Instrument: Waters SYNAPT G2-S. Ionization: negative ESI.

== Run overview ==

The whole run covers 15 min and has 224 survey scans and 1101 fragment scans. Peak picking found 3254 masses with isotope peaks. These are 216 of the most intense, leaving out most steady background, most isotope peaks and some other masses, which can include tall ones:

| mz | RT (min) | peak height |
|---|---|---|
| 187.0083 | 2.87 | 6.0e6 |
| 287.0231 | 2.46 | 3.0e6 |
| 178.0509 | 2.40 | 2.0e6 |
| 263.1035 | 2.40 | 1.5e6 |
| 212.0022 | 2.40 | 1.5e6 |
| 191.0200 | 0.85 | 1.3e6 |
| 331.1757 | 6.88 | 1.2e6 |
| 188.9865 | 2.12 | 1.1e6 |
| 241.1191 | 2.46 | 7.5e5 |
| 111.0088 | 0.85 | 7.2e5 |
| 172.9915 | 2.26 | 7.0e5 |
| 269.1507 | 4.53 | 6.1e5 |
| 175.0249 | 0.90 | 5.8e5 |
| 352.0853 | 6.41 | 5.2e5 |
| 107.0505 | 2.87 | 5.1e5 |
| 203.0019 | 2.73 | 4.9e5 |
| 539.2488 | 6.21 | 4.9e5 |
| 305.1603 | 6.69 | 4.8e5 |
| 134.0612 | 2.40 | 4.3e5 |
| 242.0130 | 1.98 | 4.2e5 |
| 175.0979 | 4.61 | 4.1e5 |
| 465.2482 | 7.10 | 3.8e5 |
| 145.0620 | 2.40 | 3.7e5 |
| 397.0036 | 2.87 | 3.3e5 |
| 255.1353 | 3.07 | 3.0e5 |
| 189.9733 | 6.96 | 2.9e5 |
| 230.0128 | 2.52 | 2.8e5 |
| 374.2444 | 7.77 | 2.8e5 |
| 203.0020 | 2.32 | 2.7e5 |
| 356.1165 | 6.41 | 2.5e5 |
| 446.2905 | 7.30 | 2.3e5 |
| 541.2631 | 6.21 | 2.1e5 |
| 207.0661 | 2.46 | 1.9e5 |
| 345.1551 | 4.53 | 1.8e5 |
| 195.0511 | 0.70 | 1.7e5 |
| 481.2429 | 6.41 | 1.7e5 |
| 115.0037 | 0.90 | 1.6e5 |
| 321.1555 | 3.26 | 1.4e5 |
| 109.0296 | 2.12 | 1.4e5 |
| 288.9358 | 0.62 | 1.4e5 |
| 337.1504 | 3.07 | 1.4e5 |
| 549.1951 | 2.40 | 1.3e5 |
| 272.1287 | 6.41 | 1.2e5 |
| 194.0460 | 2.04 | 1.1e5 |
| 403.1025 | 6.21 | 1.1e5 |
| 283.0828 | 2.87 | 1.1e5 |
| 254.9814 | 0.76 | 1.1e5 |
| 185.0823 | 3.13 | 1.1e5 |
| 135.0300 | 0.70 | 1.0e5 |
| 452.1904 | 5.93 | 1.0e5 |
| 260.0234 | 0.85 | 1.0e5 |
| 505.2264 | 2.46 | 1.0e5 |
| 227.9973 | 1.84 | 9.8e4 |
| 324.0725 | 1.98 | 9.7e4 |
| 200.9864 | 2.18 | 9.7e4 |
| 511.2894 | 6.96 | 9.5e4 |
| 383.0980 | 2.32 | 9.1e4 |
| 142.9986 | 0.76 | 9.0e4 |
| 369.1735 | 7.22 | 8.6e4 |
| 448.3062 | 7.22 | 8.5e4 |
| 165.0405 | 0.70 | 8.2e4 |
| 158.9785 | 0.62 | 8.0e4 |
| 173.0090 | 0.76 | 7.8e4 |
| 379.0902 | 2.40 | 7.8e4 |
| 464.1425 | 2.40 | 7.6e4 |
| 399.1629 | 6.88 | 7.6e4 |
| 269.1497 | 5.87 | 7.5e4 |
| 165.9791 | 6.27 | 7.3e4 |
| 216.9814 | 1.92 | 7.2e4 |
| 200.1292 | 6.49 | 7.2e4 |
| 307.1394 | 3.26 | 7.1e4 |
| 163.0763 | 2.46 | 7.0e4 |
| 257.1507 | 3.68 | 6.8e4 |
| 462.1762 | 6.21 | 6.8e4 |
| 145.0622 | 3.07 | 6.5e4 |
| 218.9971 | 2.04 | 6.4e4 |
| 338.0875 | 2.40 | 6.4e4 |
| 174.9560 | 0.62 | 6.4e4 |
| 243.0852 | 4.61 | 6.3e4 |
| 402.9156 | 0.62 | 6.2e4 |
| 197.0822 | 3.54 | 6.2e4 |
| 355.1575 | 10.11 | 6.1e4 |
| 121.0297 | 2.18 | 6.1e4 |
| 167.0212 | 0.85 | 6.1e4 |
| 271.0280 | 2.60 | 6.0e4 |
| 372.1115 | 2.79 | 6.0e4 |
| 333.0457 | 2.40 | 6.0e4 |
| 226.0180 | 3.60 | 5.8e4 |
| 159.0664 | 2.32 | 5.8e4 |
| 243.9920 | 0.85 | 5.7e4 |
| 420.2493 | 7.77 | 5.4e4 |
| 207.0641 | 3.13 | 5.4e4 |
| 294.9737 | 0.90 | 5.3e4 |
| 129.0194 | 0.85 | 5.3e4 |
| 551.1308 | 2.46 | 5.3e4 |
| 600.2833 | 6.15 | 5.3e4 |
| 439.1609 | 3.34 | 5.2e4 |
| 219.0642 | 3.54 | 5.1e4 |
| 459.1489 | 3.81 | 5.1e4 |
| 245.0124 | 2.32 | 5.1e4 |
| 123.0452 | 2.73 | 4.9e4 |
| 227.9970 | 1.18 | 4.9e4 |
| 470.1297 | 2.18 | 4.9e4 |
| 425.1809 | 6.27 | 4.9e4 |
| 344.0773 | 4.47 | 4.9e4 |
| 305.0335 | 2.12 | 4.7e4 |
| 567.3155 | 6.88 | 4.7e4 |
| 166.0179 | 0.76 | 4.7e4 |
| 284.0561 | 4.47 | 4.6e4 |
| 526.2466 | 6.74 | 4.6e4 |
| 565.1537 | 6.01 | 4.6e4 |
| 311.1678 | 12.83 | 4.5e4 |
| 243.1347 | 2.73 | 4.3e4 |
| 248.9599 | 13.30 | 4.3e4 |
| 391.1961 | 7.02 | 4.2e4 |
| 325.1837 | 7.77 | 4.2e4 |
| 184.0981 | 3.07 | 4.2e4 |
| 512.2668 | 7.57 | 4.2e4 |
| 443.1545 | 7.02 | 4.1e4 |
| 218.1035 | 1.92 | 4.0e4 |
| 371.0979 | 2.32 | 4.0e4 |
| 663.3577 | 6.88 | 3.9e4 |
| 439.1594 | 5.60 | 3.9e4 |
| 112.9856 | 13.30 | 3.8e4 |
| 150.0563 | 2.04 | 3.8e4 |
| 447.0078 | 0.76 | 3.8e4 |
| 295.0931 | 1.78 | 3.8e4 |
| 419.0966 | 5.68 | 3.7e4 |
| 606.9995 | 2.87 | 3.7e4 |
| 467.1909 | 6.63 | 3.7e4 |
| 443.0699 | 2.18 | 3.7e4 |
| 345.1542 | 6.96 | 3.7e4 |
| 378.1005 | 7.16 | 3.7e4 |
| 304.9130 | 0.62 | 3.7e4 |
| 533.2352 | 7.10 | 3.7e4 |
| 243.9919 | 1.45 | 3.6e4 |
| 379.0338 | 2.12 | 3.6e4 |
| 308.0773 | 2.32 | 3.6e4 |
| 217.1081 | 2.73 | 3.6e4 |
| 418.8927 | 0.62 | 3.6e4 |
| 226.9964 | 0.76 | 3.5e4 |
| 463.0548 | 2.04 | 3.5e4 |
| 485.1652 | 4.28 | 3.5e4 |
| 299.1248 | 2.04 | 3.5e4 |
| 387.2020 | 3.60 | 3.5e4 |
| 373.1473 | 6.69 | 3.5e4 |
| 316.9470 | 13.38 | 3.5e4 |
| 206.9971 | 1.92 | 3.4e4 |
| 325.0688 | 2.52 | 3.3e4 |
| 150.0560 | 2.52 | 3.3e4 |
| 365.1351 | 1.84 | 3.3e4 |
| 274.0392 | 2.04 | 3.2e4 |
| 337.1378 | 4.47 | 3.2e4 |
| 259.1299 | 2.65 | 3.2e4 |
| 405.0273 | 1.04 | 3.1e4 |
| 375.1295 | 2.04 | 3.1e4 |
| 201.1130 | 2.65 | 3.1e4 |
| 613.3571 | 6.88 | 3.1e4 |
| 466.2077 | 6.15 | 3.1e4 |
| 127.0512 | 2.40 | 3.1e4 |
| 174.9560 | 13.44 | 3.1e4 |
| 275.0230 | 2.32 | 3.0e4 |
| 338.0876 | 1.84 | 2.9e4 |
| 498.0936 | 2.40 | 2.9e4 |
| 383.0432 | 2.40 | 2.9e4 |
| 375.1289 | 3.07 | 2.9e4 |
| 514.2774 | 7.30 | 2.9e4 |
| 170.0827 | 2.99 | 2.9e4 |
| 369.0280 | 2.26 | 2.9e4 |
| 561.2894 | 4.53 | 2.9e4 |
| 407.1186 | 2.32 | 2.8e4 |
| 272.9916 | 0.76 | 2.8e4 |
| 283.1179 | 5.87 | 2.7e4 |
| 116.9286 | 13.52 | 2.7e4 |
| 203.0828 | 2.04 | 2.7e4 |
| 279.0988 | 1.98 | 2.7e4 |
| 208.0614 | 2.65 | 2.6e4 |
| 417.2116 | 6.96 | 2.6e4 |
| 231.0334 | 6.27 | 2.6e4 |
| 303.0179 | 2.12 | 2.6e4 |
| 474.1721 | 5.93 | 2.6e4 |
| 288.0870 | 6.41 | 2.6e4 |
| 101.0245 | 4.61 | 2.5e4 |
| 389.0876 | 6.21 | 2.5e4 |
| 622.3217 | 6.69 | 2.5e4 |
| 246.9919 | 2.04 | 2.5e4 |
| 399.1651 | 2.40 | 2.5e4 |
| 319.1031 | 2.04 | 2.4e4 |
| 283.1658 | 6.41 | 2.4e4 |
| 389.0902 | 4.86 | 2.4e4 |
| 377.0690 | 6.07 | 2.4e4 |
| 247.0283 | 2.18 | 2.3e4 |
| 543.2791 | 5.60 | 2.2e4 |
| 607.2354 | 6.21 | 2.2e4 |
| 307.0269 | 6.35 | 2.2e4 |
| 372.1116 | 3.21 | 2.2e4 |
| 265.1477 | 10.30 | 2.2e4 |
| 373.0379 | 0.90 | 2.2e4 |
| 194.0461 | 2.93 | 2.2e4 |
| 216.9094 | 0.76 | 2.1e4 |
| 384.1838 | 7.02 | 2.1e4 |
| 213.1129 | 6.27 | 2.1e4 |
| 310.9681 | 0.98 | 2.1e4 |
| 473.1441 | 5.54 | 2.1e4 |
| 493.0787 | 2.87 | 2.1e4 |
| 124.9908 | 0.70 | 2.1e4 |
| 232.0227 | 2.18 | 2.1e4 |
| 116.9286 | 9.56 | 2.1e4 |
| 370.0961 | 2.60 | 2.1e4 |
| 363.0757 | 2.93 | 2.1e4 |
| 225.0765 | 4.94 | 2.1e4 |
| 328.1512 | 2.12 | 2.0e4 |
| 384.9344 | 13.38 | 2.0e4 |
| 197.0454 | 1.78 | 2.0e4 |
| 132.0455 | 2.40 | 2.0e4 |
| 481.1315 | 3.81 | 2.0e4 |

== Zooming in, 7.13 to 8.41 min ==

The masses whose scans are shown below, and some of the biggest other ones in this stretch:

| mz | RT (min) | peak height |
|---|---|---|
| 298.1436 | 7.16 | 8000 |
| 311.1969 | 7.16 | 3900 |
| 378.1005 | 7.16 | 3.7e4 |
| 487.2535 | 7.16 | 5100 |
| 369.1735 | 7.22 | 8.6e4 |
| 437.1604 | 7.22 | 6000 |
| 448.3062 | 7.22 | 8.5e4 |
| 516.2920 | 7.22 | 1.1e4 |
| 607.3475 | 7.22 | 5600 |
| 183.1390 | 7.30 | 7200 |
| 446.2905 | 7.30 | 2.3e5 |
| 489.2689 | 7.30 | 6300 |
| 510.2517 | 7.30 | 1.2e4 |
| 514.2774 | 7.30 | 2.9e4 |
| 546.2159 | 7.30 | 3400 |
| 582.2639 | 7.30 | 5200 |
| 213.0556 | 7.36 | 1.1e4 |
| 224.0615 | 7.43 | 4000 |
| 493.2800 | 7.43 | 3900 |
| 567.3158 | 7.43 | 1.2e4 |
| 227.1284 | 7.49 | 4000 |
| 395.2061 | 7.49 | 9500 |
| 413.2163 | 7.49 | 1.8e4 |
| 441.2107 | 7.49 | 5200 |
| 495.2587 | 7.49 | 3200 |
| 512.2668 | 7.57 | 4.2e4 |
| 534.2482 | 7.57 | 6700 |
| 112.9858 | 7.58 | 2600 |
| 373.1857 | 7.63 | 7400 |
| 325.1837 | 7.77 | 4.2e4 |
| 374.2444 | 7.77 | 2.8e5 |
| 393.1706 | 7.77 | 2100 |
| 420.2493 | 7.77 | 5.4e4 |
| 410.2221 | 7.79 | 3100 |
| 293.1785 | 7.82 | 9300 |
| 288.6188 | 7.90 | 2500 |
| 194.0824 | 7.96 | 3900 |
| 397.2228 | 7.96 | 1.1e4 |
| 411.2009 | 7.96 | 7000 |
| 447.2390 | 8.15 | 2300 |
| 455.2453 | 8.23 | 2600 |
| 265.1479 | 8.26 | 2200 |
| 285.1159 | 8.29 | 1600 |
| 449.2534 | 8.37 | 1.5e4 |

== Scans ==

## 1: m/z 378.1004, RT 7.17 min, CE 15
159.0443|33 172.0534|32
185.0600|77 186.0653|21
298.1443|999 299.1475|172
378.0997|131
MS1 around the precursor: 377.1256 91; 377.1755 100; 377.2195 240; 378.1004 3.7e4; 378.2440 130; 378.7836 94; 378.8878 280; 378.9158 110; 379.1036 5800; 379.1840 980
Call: Likely formula C18H21NO6S ([M-H]-, ion C18H20NO6S-). Estimated probability 0.97.
Assigned peaks: 185.0600 C12H9O2-; 298.1443 C18H20NO3- loss of SO3; 378.0997 C18H20NO6S- (precursor)

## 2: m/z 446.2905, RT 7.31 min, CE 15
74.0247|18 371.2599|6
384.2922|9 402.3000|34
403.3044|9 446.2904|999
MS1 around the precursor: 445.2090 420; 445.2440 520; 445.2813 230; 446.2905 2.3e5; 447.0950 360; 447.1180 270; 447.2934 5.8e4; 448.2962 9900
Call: Likely formula C26H41NO5 ([M-H]-, ion C26H40NO5-). Estimated probability 0.96.
Assigned peaks: 74.0247 C2H4NO2-; 371.2599 C24H35O3- loss of C2H5NO2; 384.2922 C25H38NO2- loss of CH2O3; 402.3000 C25H40NO3- loss of CO2; 446.2904 C26H40NO5- (precursor)
Candidates for C26H41NO5 [M-H]-, with the chance of each: 7-oxo-glycolithocholate, CC(CCC(=O)NCC(=O)O)C1CCC2C3C(=O)CC4CC(O)CCC4(C)C3CCC12C, p=8%; CC(CCC(=O)NCC(=O)O)C1CCC2C3CCC4CC(=O)CCC4(C)C3CC(O)C12C (in silico), p=3%; something else, p=89%

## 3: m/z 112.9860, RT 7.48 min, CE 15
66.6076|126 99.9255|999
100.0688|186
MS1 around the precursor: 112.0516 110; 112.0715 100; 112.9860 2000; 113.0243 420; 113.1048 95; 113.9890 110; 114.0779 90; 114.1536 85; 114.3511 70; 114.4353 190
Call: Reads as inorganic or metal-containing ion. Estimated probability 0.80. The spectrum may be mixed.

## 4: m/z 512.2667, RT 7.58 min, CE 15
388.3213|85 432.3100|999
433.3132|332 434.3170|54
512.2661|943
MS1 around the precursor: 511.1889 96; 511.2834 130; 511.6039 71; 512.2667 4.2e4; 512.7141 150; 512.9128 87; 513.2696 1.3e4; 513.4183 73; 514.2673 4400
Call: Sulfoglycolithocholic acid, CC(CCC(=O)NCC(=O)O)C1CCC2C3CCC4CC(OS(=O)(=O)O)CCC4(C)C3CCC12C; C26H43NO7S, [M-H]-. No standard was run. Estimated probability 0.91.
Assigned peaks: 388.3213 C25H42NO2-; 432.3100 C26H42NO4- loss of SO3; 512.2661 C26H42NO7S- (precursor)
Candidates for C26H43NO7S [M-H]-, with the chance of each: Sulfoglycolithocholic acid, CC(CCC(=O)NCC(=O)O)C1CCC2C3CCC4CC(OS(=O)(=O)O)CCC4(C)C3CCC12C, p=91%; something else, p=9%

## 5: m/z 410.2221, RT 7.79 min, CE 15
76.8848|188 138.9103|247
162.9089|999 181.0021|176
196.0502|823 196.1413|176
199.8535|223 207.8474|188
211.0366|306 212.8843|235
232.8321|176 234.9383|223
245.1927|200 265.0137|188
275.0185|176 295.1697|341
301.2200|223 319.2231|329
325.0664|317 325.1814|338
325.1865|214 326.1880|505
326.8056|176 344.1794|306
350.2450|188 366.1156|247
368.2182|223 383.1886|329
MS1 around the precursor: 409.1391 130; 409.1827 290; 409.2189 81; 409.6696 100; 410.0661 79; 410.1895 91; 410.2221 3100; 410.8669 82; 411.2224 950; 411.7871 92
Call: Tentative composition C21H33ClN3O3-. This ion alone may not settle the call. Some main peaks are unassigned, so the spectrum may be mixed.

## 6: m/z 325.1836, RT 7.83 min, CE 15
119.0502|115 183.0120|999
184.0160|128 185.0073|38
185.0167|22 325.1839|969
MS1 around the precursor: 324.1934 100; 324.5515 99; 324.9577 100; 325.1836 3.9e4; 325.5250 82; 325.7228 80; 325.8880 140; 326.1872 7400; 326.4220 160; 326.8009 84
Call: Likely formula C18H30O3S ([M-H]-, ion C18H29O3S-). Estimated probability 1.00. Class: Benzene and substituted derivatives.
Assigned peaks: 119.0502 C8H7O-; 183.0120 C8H7O3S-; 325.1839 C18H29O3S- (precursor)
Candidates for C18H30O3S [M-H]-, with the chance of each: 4-dodecan-6-ylbenzenesulfonic acid, CCCCCCC(CCCCC)c1ccc(S(=O)(=O)O)cc1, p=24%; 4-dodecan-3-ylbenzenesulfonic acid, CCCCCCCCCC(CC)c1ccc(S(=O)(=O)O)cc1, p=13%; 4-dodecan-5-ylbenzenesulfonic acid, CCCCCCCC(CCCC)c1ccc(S(=O)(=O)O)cc1, p=11%; Dodecylbenzenesulfonic acid, CCCCCCCCCCCCc1ccc(S(=O)(=O)O)cc1, p=5%; 4-dodecan-4-ylbenzenesulfonic acid, CCCCCCCCC(CCC)c1ccc(S(=O)(=O)O)cc1, p=4%; something else, p=43%

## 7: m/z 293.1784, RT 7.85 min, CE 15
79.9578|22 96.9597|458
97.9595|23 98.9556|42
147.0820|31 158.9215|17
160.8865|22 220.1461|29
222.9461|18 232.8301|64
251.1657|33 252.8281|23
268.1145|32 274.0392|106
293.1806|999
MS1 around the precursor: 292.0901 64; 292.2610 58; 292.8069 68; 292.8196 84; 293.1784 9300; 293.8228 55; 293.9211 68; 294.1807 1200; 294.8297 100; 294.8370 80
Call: Likely formula C14H30O4S ([M-H]-, ion C14H29O4S-). Estimated probability 0.92.
Assigned peaks: 96.9597 HO4S-; 147.0820 C10H11O-; 293.1806 C14H29O4S- (precursor)

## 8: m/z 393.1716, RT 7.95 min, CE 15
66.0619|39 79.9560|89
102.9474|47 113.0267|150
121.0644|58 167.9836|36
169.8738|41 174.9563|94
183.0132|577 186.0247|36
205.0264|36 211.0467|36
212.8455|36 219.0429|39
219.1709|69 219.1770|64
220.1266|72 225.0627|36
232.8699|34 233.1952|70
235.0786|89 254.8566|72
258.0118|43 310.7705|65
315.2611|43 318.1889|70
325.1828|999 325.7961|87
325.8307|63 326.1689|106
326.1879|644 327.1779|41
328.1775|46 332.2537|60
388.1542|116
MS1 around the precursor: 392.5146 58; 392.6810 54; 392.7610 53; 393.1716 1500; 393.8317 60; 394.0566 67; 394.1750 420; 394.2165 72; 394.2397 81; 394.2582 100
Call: Appears at about the same time as scan 6, and the two masses fit one molecule, C18H30O3S, as [M-H]- there and [M-H+HCOONa]- here. That would make the ion C19H30NaO5S-.
Assigned peaks: 102.9474 NaO3S-; 121.0644 C6H10NaO-; 183.0132 C8H7O3S-; 219.1770 C15H23O-

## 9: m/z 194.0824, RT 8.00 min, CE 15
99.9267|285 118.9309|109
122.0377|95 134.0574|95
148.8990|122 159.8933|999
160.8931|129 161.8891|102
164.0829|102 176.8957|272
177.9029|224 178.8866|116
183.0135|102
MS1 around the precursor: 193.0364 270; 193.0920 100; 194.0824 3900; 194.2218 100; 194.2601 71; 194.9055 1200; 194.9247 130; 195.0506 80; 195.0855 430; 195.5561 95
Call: The ion is C10H12NO3-. This scan alone may not settle the call. Some main peaks are unassigned, so the spectrum may be mixed.

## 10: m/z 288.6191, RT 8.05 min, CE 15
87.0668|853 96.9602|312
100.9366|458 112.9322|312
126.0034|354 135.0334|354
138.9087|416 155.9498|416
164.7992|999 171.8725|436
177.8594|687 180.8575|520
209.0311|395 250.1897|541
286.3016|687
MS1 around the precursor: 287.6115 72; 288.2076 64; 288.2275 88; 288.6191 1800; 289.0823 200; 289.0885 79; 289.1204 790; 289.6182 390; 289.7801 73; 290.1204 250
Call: Reads as multiply charged ion. This ion alone may not settle the call. Estimated probability 0.90. The spectrum may be mixed.

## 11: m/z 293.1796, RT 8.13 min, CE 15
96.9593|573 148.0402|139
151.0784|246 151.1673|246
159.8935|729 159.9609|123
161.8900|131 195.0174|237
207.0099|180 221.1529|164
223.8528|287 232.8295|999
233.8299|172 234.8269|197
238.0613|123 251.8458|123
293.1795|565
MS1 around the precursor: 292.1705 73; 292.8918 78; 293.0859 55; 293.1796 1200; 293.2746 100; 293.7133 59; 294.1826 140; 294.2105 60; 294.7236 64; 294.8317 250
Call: Tentative composition C14H29O4S-. Some main peaks are unassigned, so the spectrum may be mixed.

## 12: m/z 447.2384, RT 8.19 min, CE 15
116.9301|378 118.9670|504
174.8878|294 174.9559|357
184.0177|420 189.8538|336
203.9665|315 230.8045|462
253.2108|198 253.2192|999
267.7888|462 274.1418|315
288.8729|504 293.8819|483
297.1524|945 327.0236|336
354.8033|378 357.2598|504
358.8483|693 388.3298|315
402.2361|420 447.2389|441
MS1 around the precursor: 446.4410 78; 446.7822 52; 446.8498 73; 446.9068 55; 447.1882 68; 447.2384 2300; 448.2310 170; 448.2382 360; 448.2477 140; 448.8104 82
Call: Tentative composition C25H35O7-. This scan alone may not settle the call. Some main peaks are unassigned, so the spectrum may be mixed.

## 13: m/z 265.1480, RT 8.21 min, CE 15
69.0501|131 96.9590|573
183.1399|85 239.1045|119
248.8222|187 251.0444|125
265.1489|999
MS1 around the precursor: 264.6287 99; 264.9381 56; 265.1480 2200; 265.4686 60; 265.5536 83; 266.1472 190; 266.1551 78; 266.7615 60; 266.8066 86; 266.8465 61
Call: Tentative composition C12H25O4S-. Estimated probability 0.66.
Assigned peaks: 96.9590 HO4S-; 183.1399 C11H19O2-; 265.1489 C12H25O4S- (precursor)
Candidates for C12H26O4S [M-H]-, with the chance of each: Dodecyl sulfate, CCCCCCCCCCCCOS(=O)(=O)O, p=26%; something else, p=74%

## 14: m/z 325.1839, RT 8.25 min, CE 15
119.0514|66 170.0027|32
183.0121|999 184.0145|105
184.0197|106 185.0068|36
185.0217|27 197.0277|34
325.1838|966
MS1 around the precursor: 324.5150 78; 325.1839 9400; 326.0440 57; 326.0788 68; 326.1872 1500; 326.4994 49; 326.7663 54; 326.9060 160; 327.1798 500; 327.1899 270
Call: Likely formula C18H30O3S ([M-H]-, ion C18H29O3S-). This scan alone may not settle the call. Estimated probability 0.93.
Assigned peaks: 119.0514 C8H7O-; 183.0121 C8H7O3S-; 325.1838 C18H29O3S- (precursor)
Candidates for C18H30O3S [M-H]-, with the chance of each: 4-dodecan-2-ylbenzenesulfonic acid, CCCCCCCCCCC(C)c1ccc(S(=O)(=O)O)cc1, p=16%; 4-dodecan-3-ylbenzenesulfonic acid, CCCCCCCCCC(CC)c1ccc(S(=O)(=O)O)cc1, p=11%; 4-dodecan-4-ylbenzenesulfonic acid, CCCCCCCCC(CCC)c1ccc(S(=O)(=O)O)cc1, p=5%; 4-dodecan-5-ylbenzenesulfonic acid, CCCCCCCC(CCCC)c1ccc(S(=O)(=O)O)cc1, p=3%; something else, p=65%

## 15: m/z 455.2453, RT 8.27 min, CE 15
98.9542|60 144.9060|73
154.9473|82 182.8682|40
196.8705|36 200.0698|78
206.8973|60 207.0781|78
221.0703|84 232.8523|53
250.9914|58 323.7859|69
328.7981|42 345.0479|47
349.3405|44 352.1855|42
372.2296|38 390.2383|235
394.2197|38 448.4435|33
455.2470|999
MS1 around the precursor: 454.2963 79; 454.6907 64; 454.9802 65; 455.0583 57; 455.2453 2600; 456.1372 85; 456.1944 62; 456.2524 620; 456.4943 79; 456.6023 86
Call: The ion is C24H39O6S-. This scan alone may not settle the call.

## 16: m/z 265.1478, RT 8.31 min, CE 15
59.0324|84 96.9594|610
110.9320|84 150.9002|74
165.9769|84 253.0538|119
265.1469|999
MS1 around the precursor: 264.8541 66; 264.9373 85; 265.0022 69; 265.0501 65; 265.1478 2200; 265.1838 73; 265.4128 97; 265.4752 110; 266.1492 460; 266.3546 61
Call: Likely formula C12H26O4S ([M-H]-, ion C12H25O4S-). Estimated probability 0.82.
Assigned peaks: 96.9594 HO4S-; 265.1469 C12H25O4S- (precursor)
Candidates for C12H26O4S [M-H]-, with the chance of each: Dodecyl sulfate, CCCCCCCCCCCCOS(=O)(=O)O, p=29%; dodecan-4-yl hydrogen sulfate, CCCCCCCCC(CCC)OS(=O)(=O)O, p=4%; dodecan-5-yl hydrogen sulfate, CCCCCCCC(CCCC)OS(=O)(=O)O, p=4%; something else, p=63%

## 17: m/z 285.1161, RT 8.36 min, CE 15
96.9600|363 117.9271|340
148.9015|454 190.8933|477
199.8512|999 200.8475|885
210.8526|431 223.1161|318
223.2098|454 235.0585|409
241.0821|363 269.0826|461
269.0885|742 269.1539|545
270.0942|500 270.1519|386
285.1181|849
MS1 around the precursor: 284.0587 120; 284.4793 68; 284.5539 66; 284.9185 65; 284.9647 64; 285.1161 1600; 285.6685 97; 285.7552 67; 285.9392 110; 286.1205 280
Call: The ion is C14H21O4S-. This scan alone may not settle the call. Some main peaks are unassigned, so the spectrum may be mixed.

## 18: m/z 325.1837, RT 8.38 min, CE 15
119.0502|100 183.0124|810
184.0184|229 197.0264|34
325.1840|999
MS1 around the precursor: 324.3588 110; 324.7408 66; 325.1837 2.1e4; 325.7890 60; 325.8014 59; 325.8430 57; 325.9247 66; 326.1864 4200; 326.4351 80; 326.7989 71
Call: Likely formula C18H30O3S ([M-H]-, ion C18H29O3S-). Estimated probability 0.99.
Assigned peaks: 119.0502 C8H7O-; 183.0124 C8H7O3S-; 197.0264 C9H9O3S-; 325.1840 C18H29O3S- (precursor)
Candidates for C18H30O3S [M-H]-, with the chance of each: 4-dodecan-6-ylbenzenesulfonic acid, CCCCCCC(CCCCC)c1ccc(S(=O)(=O)O)cc1, p=24%; 4-dodecan-3-ylbenzenesulfonic acid, CCCCCCCCCC(CC)c1ccc(S(=O)(=O)O)cc1, p=13%; 4-dodecan-5-ylbenzenesulfonic acid, CCCCCCCC(CCCC)c1ccc(S(=O)(=O)O)cc1, p=11%; Dodecylbenzenesulfonic acid, CCCCCCCCCCCCc1ccc(S(=O)(=O)O)cc1, p=5%; 4-dodecan-4-ylbenzenesulfonic acid, CCCCCCCCC(CCC)c1ccc(S(=O)(=O)O)cc1, p=4%; something else, p=43%

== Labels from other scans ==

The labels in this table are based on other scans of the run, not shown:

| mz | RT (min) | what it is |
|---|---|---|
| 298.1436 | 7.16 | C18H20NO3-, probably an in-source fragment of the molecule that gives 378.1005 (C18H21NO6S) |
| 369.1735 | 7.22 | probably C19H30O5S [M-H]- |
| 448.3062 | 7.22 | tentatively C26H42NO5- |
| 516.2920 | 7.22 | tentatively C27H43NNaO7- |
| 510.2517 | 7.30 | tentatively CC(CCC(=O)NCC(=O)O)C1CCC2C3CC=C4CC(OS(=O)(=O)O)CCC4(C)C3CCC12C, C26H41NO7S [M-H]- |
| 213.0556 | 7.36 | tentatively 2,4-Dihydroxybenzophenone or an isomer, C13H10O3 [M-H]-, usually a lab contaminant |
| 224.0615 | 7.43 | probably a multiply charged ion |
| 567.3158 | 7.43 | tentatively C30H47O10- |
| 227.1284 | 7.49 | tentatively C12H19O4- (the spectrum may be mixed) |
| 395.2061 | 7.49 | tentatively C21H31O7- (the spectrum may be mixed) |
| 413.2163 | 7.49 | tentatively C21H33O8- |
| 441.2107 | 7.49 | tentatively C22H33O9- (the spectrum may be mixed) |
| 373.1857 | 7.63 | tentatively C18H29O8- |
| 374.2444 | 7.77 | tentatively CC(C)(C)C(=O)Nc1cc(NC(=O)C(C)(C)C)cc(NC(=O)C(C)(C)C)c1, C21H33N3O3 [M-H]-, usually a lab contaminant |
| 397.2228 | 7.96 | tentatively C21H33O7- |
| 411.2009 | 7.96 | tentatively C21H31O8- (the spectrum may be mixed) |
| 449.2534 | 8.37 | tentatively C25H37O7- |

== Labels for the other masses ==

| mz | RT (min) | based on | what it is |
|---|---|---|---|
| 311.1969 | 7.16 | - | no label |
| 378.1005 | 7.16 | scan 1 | probably C18H21NO6S [M-H]- |
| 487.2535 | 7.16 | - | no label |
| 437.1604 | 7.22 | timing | probably [M-H+HCOONa]- of the molecule that gives 369.1735 (C19H30O5S) |
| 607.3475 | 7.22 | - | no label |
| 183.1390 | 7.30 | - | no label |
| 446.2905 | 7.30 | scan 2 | probably C26H41NO5 [M-H]- |
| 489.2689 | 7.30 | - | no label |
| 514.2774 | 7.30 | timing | probably [M-H+HCOONa]- of the molecule that gives 446.2905 (C26H41NO5) |
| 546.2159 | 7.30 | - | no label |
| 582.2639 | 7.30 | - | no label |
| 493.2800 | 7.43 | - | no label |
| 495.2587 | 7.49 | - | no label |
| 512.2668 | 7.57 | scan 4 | Sulfoglycolithocholic acid, C26H43NO7S [M-H]- |
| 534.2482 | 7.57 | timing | probably [M+Na-2H]- of the molecule that gives 512.2668 (Sulfoglycolithocholic acid) |
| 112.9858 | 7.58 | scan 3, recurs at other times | probably an inorganic or metal-containing ion (perhaps background, or a peak's tail) |
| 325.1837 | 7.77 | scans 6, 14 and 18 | probably C18H30O3S [M-H]- |
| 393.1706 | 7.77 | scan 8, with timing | probably [M-H+HCOONa]- of the molecule that gives 325.1837 (C18H30O3S) |
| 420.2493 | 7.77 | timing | probably [M+HCOO]- of the molecule that gives 374.2444 (C21H33N3O3), usually a lab contaminant |
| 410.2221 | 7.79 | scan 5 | tentatively C21H33ClN3O3- (the spectrum may be mixed) |
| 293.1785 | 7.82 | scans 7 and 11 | probably C14H30O4S [M-H]- |
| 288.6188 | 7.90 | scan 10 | probably a multiply charged ion |
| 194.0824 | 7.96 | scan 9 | probably C10H12NO3- (the spectrum may be mixed) |
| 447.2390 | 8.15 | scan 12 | tentatively C25H35O7- (the spectrum may be mixed) |
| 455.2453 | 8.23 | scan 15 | probably C24H39O6S- |
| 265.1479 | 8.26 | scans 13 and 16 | probably C12H26O4S [M-H]- |
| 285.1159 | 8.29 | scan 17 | probably C14H21O4S- (the spectrum may be mixed) |

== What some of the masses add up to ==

- At 7.16 min, 2 masses probably come from one molecule, C18H21NO6S: 378.1005 [M-H]- and 298.1436 fragment.
- At 7.22 min, 2 masses probably come from one molecule, C19H30O5S: 369.1735 [M-H]- and 437.1604 [M-H+HCOONa]-.
- At 7.30 min, 2 masses probably come from one molecule, C26H41NO5: 446.2905 [M-H]- and 514.2774 [M-H+HCOONa]-.
- At 7.57 min, 2 masses probably come from one molecule, Sulfoglycolithocholic acid (C26H43NO7S): 512.2668 [M-H]- and 534.2482 [M+Na-2H]-.
- At 7.77 min, 2 masses probably come from one molecule, tentatively CC(C)(C)C(=O)Nc1cc(NC(=O)C(C)(C)C)cc(NC(=O)C(C)(C)C)c1 (C21H33N3O3), usually a lab contaminant: 374.2444 [M-H]- and 420.2493 [M+HCOO]-.
- At 7.77 min, 2 masses probably come from one molecule, C18H30O3S: 325.1837 [M-H]- and 393.1706 [M-H+HCOONa]-.